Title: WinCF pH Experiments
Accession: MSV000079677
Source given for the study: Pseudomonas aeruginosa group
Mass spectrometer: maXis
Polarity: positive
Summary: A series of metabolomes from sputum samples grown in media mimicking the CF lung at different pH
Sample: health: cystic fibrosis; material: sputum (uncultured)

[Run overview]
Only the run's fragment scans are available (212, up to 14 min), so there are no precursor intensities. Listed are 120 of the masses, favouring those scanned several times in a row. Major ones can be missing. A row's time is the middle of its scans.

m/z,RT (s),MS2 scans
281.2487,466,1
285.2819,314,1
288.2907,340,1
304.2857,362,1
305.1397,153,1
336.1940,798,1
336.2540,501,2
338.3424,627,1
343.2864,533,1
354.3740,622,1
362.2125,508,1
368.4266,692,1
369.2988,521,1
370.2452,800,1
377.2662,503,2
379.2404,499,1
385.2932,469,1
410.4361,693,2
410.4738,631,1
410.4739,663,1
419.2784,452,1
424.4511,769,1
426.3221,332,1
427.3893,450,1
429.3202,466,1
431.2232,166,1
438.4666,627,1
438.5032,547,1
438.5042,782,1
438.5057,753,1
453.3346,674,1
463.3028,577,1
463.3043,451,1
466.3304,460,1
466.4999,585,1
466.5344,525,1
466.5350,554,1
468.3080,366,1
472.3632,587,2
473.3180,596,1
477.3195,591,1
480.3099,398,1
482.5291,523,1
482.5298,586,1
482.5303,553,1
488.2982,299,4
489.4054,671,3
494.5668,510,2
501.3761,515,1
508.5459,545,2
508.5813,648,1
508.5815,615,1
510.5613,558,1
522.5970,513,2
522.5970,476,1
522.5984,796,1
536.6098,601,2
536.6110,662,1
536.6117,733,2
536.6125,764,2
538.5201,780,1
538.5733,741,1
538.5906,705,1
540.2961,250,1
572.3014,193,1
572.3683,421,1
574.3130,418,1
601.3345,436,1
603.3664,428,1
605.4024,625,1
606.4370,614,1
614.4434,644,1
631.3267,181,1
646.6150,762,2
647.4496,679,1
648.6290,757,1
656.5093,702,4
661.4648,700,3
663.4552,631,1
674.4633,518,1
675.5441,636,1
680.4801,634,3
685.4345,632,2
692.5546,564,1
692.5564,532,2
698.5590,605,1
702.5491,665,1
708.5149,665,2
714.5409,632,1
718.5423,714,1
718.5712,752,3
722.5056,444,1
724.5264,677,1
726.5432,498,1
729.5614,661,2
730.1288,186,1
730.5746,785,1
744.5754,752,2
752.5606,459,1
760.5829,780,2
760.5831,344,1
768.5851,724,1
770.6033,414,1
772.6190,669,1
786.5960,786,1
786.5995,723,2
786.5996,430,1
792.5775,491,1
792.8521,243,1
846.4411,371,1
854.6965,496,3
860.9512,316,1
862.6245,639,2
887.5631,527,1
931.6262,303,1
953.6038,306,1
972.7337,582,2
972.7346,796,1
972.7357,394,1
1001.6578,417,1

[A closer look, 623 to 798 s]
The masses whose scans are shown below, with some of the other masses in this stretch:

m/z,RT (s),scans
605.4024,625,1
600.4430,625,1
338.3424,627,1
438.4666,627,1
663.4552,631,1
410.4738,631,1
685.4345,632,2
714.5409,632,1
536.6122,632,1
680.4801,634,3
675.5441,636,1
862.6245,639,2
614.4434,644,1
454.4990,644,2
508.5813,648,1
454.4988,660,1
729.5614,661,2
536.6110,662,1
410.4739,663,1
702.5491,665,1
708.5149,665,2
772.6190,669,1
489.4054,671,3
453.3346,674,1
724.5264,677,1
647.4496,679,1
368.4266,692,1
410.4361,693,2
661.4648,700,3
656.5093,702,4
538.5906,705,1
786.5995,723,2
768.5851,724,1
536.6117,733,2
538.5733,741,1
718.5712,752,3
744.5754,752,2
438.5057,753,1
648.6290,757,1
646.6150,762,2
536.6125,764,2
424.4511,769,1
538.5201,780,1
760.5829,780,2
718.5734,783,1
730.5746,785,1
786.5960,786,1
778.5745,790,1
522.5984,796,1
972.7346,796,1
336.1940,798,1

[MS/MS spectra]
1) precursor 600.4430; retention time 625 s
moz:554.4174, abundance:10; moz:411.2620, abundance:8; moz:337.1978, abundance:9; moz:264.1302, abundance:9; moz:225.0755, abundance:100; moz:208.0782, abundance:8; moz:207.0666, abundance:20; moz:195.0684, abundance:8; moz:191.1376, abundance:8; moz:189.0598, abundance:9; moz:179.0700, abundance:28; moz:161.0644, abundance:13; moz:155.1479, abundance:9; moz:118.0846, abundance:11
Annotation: Ion C33H62NO8+, likely [M+NH4]+ of C33H58O8; structure open. A better scan would help confirm this.
Peak formulas, by exact mass:
225.0755 C11H13O5+
207.0666 C14H9NO+•
179.0700 C10H11O3+

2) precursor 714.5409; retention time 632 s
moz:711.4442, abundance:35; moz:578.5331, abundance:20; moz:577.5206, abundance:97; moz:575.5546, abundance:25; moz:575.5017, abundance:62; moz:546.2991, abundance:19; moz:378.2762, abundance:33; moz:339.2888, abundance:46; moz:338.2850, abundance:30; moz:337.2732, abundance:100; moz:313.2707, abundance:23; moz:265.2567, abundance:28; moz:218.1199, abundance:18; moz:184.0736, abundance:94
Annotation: Lipid: PC O-32:3 (C40H76NO7P, [M+H]+).
Peak formulas, by exact mass:
577.5206 C37H69O4+ (loss of C3H8NO3P)
575.5017 C37H67O4+ (loss of C3H10NO3P)
339.2888 C21H39O3+
338.2850 C24H36N+
337.2732 C21H37O3+
184.0736 C5H15NO4P+

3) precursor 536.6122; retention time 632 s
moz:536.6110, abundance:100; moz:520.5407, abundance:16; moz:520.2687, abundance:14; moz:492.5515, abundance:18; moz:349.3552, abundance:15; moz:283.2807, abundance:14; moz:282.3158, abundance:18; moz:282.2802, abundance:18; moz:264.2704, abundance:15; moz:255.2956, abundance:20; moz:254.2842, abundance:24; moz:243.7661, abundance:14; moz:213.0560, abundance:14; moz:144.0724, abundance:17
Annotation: Tentative composition C37H78N+. Some main peaks are unassigned, so the spectrum may be mixed.

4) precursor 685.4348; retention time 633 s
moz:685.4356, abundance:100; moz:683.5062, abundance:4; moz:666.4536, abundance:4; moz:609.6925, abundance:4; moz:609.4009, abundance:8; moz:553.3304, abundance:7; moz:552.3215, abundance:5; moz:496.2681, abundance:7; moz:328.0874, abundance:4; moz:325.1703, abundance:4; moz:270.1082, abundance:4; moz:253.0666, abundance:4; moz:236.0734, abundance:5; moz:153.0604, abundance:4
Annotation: Ion formula C42H63NaO4P+; adduct and structure open. This ion alone may not settle the call.

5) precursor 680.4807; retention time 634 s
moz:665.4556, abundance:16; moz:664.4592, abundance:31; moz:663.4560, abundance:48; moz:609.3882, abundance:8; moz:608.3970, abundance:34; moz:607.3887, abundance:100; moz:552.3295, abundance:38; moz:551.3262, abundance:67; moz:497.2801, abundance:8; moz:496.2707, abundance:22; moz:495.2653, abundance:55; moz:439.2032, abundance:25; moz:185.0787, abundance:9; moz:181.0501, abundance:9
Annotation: Tentatively Tris(2,4-di-tert-butylphenyl)phosphate, CC(C)(C)c1ccc(OP(=O)(Oc2ccc(C(C)(C)C)cc2C(C)(C)C)Oc2ccc(C(C)(C)C)cc2C(C)(C)C)c(C(C)(C)C)c1 or a related isomer (C42H63O4P, [M+NH4]+).
Peak formulas, by exact mass:
665.4556 C41H64NO4P+•
664.4592 C42H65O4P+•
663.4560 C42H64O4P+ (loss of NH3)
608.3970 C38H57O4P+•
607.3887 C38H56O4P+ (loss of C4H11N)
551.3262 C34H48O4P+ (loss of C8H19N)
497.2801 C30H42O4P+ (loss of C12H25N)
495.2653 C30H40O4P+ (loss of C12H27N)
439.2032 C26H32O4P+
Candidates for C42H63O4P [M+NH4]+, with the chance of each:
Tris(2,4-di-tert-butylphenyl)phosphate, CC(C)(C)c1ccc(OP(=O)(Oc2ccc(C(C)(C)C)cc2C(C)(C)C)Oc2ccc(C(C)(C)C)cc2C(C)(C)C)c(C(C)(C)C)c1 0.43
none of these 0.57

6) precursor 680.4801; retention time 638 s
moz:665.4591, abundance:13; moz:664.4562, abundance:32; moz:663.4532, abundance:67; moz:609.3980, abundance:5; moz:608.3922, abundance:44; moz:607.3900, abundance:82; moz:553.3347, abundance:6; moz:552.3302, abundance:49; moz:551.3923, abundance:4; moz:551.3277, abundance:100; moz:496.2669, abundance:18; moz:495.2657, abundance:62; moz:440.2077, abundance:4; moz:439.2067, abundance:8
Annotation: Likely Tris(2,4-di-tert-butylphenyl)phosphate, CC(C)(C)c1ccc(OP(=O)(Oc2ccc(C(C)(C)C)cc2C(C)(C)C)Oc2ccc(C(C)(C)C)cc2C(C)(C)C)c(C(C)(C)C)c1 (C42H63O4P, [M+NH4]+).
Peak formulas, by exact mass:
663.4532 C42H64O4P+ (loss of NH3)
607.3900 C38H56O4P+ (loss of C4H11N)
551.3277 C34H48O4P+ (loss of C8H19N)
495.2657 C30H40O4P+ (loss of C12H27N)
Candidates for C42H63O4P [M+NH4]+, with the chance of each:
Tris(2,4-di-tert-butylphenyl)phosphate, CC(C)(C)c1ccc(OP(=O)(Oc2ccc(C(C)(C)C)cc2C(C)(C)C)Oc2ccc(C(C)(C)C)cc2C(C)(C)C)c(C(C)(C)C)c1 0.82
none of these 0.18

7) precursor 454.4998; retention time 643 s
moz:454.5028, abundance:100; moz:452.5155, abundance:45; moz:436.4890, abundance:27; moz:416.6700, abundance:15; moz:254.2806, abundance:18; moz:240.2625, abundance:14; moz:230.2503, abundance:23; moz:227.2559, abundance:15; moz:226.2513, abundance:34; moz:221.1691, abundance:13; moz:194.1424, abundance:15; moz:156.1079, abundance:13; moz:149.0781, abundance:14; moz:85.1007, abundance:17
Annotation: Neutral losses: H2O to 436.4890. Fragments with one fitting formula: 85.1007 C6H13+.

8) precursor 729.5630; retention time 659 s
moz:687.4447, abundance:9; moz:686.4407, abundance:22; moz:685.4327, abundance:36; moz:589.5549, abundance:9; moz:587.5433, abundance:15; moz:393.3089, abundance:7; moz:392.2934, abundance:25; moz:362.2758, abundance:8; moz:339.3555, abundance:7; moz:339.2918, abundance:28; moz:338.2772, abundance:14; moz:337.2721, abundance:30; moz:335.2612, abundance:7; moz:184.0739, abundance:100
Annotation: Tentative composition C41H79NO7P+. The selected precursor is its M+1 isotope peak.

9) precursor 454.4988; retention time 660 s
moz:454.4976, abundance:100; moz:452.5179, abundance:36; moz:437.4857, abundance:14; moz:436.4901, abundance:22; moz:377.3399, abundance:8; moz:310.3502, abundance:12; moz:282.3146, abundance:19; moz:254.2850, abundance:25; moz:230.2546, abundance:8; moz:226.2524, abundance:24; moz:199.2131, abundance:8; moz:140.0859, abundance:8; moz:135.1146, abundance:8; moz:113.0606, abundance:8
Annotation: Tentative composition C30H64NO+.

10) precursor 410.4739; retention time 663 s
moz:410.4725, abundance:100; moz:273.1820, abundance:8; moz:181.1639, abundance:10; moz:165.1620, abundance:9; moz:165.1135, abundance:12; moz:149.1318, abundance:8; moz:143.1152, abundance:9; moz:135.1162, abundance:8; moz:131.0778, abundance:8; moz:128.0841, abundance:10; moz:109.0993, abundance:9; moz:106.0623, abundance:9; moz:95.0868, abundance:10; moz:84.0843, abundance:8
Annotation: Tentative composition C28H60N+. A better scan would help confirm this.

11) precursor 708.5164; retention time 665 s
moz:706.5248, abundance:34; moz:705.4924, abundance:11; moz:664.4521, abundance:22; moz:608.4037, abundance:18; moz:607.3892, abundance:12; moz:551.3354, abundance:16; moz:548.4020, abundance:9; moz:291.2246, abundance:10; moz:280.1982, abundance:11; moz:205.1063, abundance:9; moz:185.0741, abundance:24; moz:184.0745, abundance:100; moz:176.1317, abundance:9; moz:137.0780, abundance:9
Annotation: Tentatively the lipid PS O-31:0 (C37H74NO9P, [M+H]+).
Peak formulas, by exact mass:
664.4521 C34H67NO9P+ (loss of C3H8)
551.3354 C27H52O9P+ (loss of C10H23N)
205.1063 C9H17O5+

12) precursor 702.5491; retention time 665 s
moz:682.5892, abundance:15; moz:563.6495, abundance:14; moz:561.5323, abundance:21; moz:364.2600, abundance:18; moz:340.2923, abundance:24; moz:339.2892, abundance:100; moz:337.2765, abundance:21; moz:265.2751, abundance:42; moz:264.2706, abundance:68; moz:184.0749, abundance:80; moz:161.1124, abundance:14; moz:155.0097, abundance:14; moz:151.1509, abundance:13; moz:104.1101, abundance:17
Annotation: Neutral losses: C2H8NO4P to 561.5323.

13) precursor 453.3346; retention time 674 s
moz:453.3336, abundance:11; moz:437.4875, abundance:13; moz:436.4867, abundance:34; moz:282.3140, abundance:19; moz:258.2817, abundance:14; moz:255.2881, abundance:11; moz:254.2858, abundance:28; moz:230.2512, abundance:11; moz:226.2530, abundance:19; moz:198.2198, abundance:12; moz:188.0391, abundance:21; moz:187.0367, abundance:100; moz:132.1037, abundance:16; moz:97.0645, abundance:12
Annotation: Tentative composition C30H45O3+. A better scan would help confirm this. Some main peaks are unassigned, so the spectrum may be mixed.

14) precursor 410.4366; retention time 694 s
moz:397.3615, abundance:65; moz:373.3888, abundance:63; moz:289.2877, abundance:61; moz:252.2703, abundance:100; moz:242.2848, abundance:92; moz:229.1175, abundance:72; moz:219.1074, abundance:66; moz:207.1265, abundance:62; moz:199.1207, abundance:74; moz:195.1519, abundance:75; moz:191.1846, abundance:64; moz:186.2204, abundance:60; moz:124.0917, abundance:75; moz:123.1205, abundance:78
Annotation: Tentative composition C27H56NO+. A better scan would help confirm this.

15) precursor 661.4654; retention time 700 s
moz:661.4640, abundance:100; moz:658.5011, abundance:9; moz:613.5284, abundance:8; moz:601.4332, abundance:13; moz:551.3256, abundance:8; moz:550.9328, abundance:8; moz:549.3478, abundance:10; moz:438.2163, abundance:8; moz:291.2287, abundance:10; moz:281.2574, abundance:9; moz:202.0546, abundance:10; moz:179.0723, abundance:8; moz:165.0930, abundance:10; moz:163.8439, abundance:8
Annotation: Tentative composition C37H66NaO8+. This ion alone may not settle the call.

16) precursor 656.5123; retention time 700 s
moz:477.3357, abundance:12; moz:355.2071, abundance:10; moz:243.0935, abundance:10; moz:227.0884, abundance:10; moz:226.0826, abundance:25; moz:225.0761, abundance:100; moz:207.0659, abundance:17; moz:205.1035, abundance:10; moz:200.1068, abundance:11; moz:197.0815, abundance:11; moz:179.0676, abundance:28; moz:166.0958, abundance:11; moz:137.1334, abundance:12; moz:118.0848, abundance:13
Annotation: Ion C37H70NO8+, likely [M+NH4]+ of C37H66O8; structure open. A better scan would help confirm this.
Peak formulas, by exact mass:
226.0826 C11H14O5+•
225.0761 C11H13O5+
207.0659 C11H11O4+
200.1068 C13H14NO+
197.0815 C10H13O4+

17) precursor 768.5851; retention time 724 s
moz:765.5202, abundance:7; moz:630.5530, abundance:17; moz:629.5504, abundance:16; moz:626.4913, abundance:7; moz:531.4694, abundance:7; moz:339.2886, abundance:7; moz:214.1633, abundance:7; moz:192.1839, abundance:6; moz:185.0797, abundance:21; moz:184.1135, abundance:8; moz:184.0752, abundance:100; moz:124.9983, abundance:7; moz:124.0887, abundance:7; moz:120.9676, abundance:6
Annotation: Tentative composition C44H83NO7P+. A better scan would help confirm this.
Peak formulas, by exact mass:
629.5504 C41H73O4+ (loss of C3H10NO3P)
626.4913 C36H69NO5P+ (loss of C8H14O2)
339.2886 C21H39O3+
184.0752 C12H10NO+
120.9676 C2H2O4P+

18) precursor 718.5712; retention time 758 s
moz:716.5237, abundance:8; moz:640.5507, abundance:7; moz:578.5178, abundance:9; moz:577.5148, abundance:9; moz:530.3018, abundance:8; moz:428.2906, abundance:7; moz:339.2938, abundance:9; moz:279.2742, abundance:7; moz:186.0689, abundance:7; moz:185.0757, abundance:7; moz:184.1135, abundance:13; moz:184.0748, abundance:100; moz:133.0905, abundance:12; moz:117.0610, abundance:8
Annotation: [M+H]+ of PC O-32:1, C40H80NO7P (rule-based lipid annotation).
Peak formulas, by exact mass:
577.5148 C37H69O4+
184.0748 C12H10NO+

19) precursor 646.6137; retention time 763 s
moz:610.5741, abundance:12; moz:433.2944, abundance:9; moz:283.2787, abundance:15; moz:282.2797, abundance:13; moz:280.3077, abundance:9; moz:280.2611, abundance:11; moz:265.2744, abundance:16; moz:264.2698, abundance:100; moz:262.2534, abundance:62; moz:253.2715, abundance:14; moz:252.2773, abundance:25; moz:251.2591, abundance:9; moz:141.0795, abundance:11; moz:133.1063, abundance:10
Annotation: Cer 42:3;O2, C42H79NO3, [M+H]+; ceramide by its class-specific fragments.
Peak formulas, by exact mass:
282.2797 C18H36NO+
264.2698 C18H34N+
262.2534 C18H32N+

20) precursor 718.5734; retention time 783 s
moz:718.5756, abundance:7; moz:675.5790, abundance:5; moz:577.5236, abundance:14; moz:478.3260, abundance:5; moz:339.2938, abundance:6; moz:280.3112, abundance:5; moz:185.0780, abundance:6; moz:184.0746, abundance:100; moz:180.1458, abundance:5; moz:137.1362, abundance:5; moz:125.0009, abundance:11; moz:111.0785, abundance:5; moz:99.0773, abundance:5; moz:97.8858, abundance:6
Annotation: Lipid: PC O-32:1 (C40H80NO7P, [M+H]+).
Peak formulas, by exact mass:
718.5756 C40H81NO7P+ (precursor)
478.3260 C24H49NO6P+

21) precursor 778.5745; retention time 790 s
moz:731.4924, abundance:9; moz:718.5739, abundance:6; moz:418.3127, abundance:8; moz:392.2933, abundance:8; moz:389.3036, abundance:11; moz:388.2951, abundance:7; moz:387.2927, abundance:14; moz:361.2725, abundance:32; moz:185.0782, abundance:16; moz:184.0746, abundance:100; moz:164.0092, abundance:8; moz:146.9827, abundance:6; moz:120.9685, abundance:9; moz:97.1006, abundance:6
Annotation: Ion C45H81NO7P+, likely [M+H]+ of C45H80NO7P; structure open. Likely class: Glycerophospholipids.
Peak formulas, by exact mass:
418.3127 C29H40NO+
389.3036 C25H41O3+
388.2951 C21H43NO3P+
387.2927 C28H37N+•
361.2725 C23H37O3+
120.9685 C2H2O4P+
97.1006 C7H13+

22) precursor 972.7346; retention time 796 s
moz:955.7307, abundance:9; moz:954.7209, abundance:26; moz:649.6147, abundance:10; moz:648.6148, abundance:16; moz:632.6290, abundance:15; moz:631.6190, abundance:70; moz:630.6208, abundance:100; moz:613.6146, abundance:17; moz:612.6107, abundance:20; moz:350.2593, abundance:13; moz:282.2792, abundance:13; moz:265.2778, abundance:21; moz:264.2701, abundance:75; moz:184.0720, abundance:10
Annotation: Lipid Hex2Cer 42:2;O2 (C54H101NO13, [M+H]+); chains and positions are not fixed.
Peak formulas, by exact mass:
954.7209 C54H100NO12+ (loss of H2O)
649.6147 C42H81O4+
630.6208 C42H80NO2+
612.6107 C42H78NO+
350.2593 C25H34O+•
282.2792 C18H36NO+

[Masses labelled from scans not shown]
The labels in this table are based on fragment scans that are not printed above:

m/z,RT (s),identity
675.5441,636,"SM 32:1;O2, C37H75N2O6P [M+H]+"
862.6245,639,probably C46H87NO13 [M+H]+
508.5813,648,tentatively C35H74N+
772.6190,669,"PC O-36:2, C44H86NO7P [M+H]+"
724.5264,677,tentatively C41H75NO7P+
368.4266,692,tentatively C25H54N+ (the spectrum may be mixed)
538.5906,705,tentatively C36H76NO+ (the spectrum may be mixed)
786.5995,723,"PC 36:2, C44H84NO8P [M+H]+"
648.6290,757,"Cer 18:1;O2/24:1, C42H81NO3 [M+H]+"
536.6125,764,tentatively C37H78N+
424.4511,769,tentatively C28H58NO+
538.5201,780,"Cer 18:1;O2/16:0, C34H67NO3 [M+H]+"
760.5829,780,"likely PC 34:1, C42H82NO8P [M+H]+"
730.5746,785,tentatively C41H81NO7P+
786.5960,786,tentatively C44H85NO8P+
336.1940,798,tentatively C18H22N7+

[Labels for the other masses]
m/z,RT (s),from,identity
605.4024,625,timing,probably [M+Na]+ of the molecule that gives 600.4430 (C33H58O8)
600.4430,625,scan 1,probably C33H58O8 [M+NH4]+
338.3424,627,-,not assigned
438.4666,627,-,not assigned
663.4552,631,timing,"probably [M+H]+ of the molecule that gives 680.4801 (likely Tris(2,4-di-tert-butylphenyl)phosphate), usually a lab contaminant"
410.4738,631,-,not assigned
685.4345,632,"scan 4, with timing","probably [M+Na]+ of the molecule that gives 680.4801 (likely Tris(2,4-di-tert-butylphenyl)phosphate), usually a lab contaminant"
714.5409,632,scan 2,"PC O-32:3, C40H76NO7P [M+H]+"
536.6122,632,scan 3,tentatively C37H78N+ (the spectrum may be mixed)
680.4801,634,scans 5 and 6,"likely Tris(2,4-di-tert-butylphenyl)phosphate, C42H63O4P [M+NH4]+, usually a lab contaminant"
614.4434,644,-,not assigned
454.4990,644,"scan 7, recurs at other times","not assigned (perhaps background, or a peak's tail)"
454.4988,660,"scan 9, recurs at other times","tentatively C30H64NO+ (perhaps background, or a peak's tail)"
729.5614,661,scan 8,perhaps an isotope peak of C41H79NO7P+
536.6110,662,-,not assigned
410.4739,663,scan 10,tentatively C28H60N+
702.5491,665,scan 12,not assigned
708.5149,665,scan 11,"tentatively PS O-31:0, C37H74NO9P [M+H]+"
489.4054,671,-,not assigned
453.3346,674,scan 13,tentatively C30H45O3+ (the spectrum may be mixed)
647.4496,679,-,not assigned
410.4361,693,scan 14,tentatively C27H56NO+
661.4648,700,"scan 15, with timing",probably [M+Na]+ of the molecule that gives 656.5093 (C37H66O8)
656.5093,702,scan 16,probably C37H66O8 [M+NH4]+
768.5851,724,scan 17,tentatively C44H83NO7P+
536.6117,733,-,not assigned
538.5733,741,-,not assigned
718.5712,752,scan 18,"PC O-32:1, C40H80NO7P [M+H]+"
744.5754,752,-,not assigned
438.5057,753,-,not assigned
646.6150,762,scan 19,"Cer 42:3;O2, C42H79NO3 [M+H]+"
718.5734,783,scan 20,"PC O-32:1, C40H80NO7P [M+H]+"
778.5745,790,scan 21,probably C45H80NO7P [M+H]+
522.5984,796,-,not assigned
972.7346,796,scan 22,"Hex2Cer 42:2;O2, C54H101NO13 [M+H]+"

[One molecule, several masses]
- At 625 s, 2 masses probably come from one molecule, C33H58O8: 600.4430 [M+NH4]+ and 605.4024 [M+Na]+.
- At 634 s, 3 masses probably come from one molecule, likely Tris(2,4-di-tert-butylphenyl)phosphate (C42H63O4P), usually a lab contaminant: 680.4801 [M+NH4]+, 663.4552 [M+H]+ and 685.4345 [M+Na]+.
- At 702 s, 2 masses probably come from one molecule, C37H66O8: 656.5093 [M+NH4]+ and 661.4648 [M+Na]+.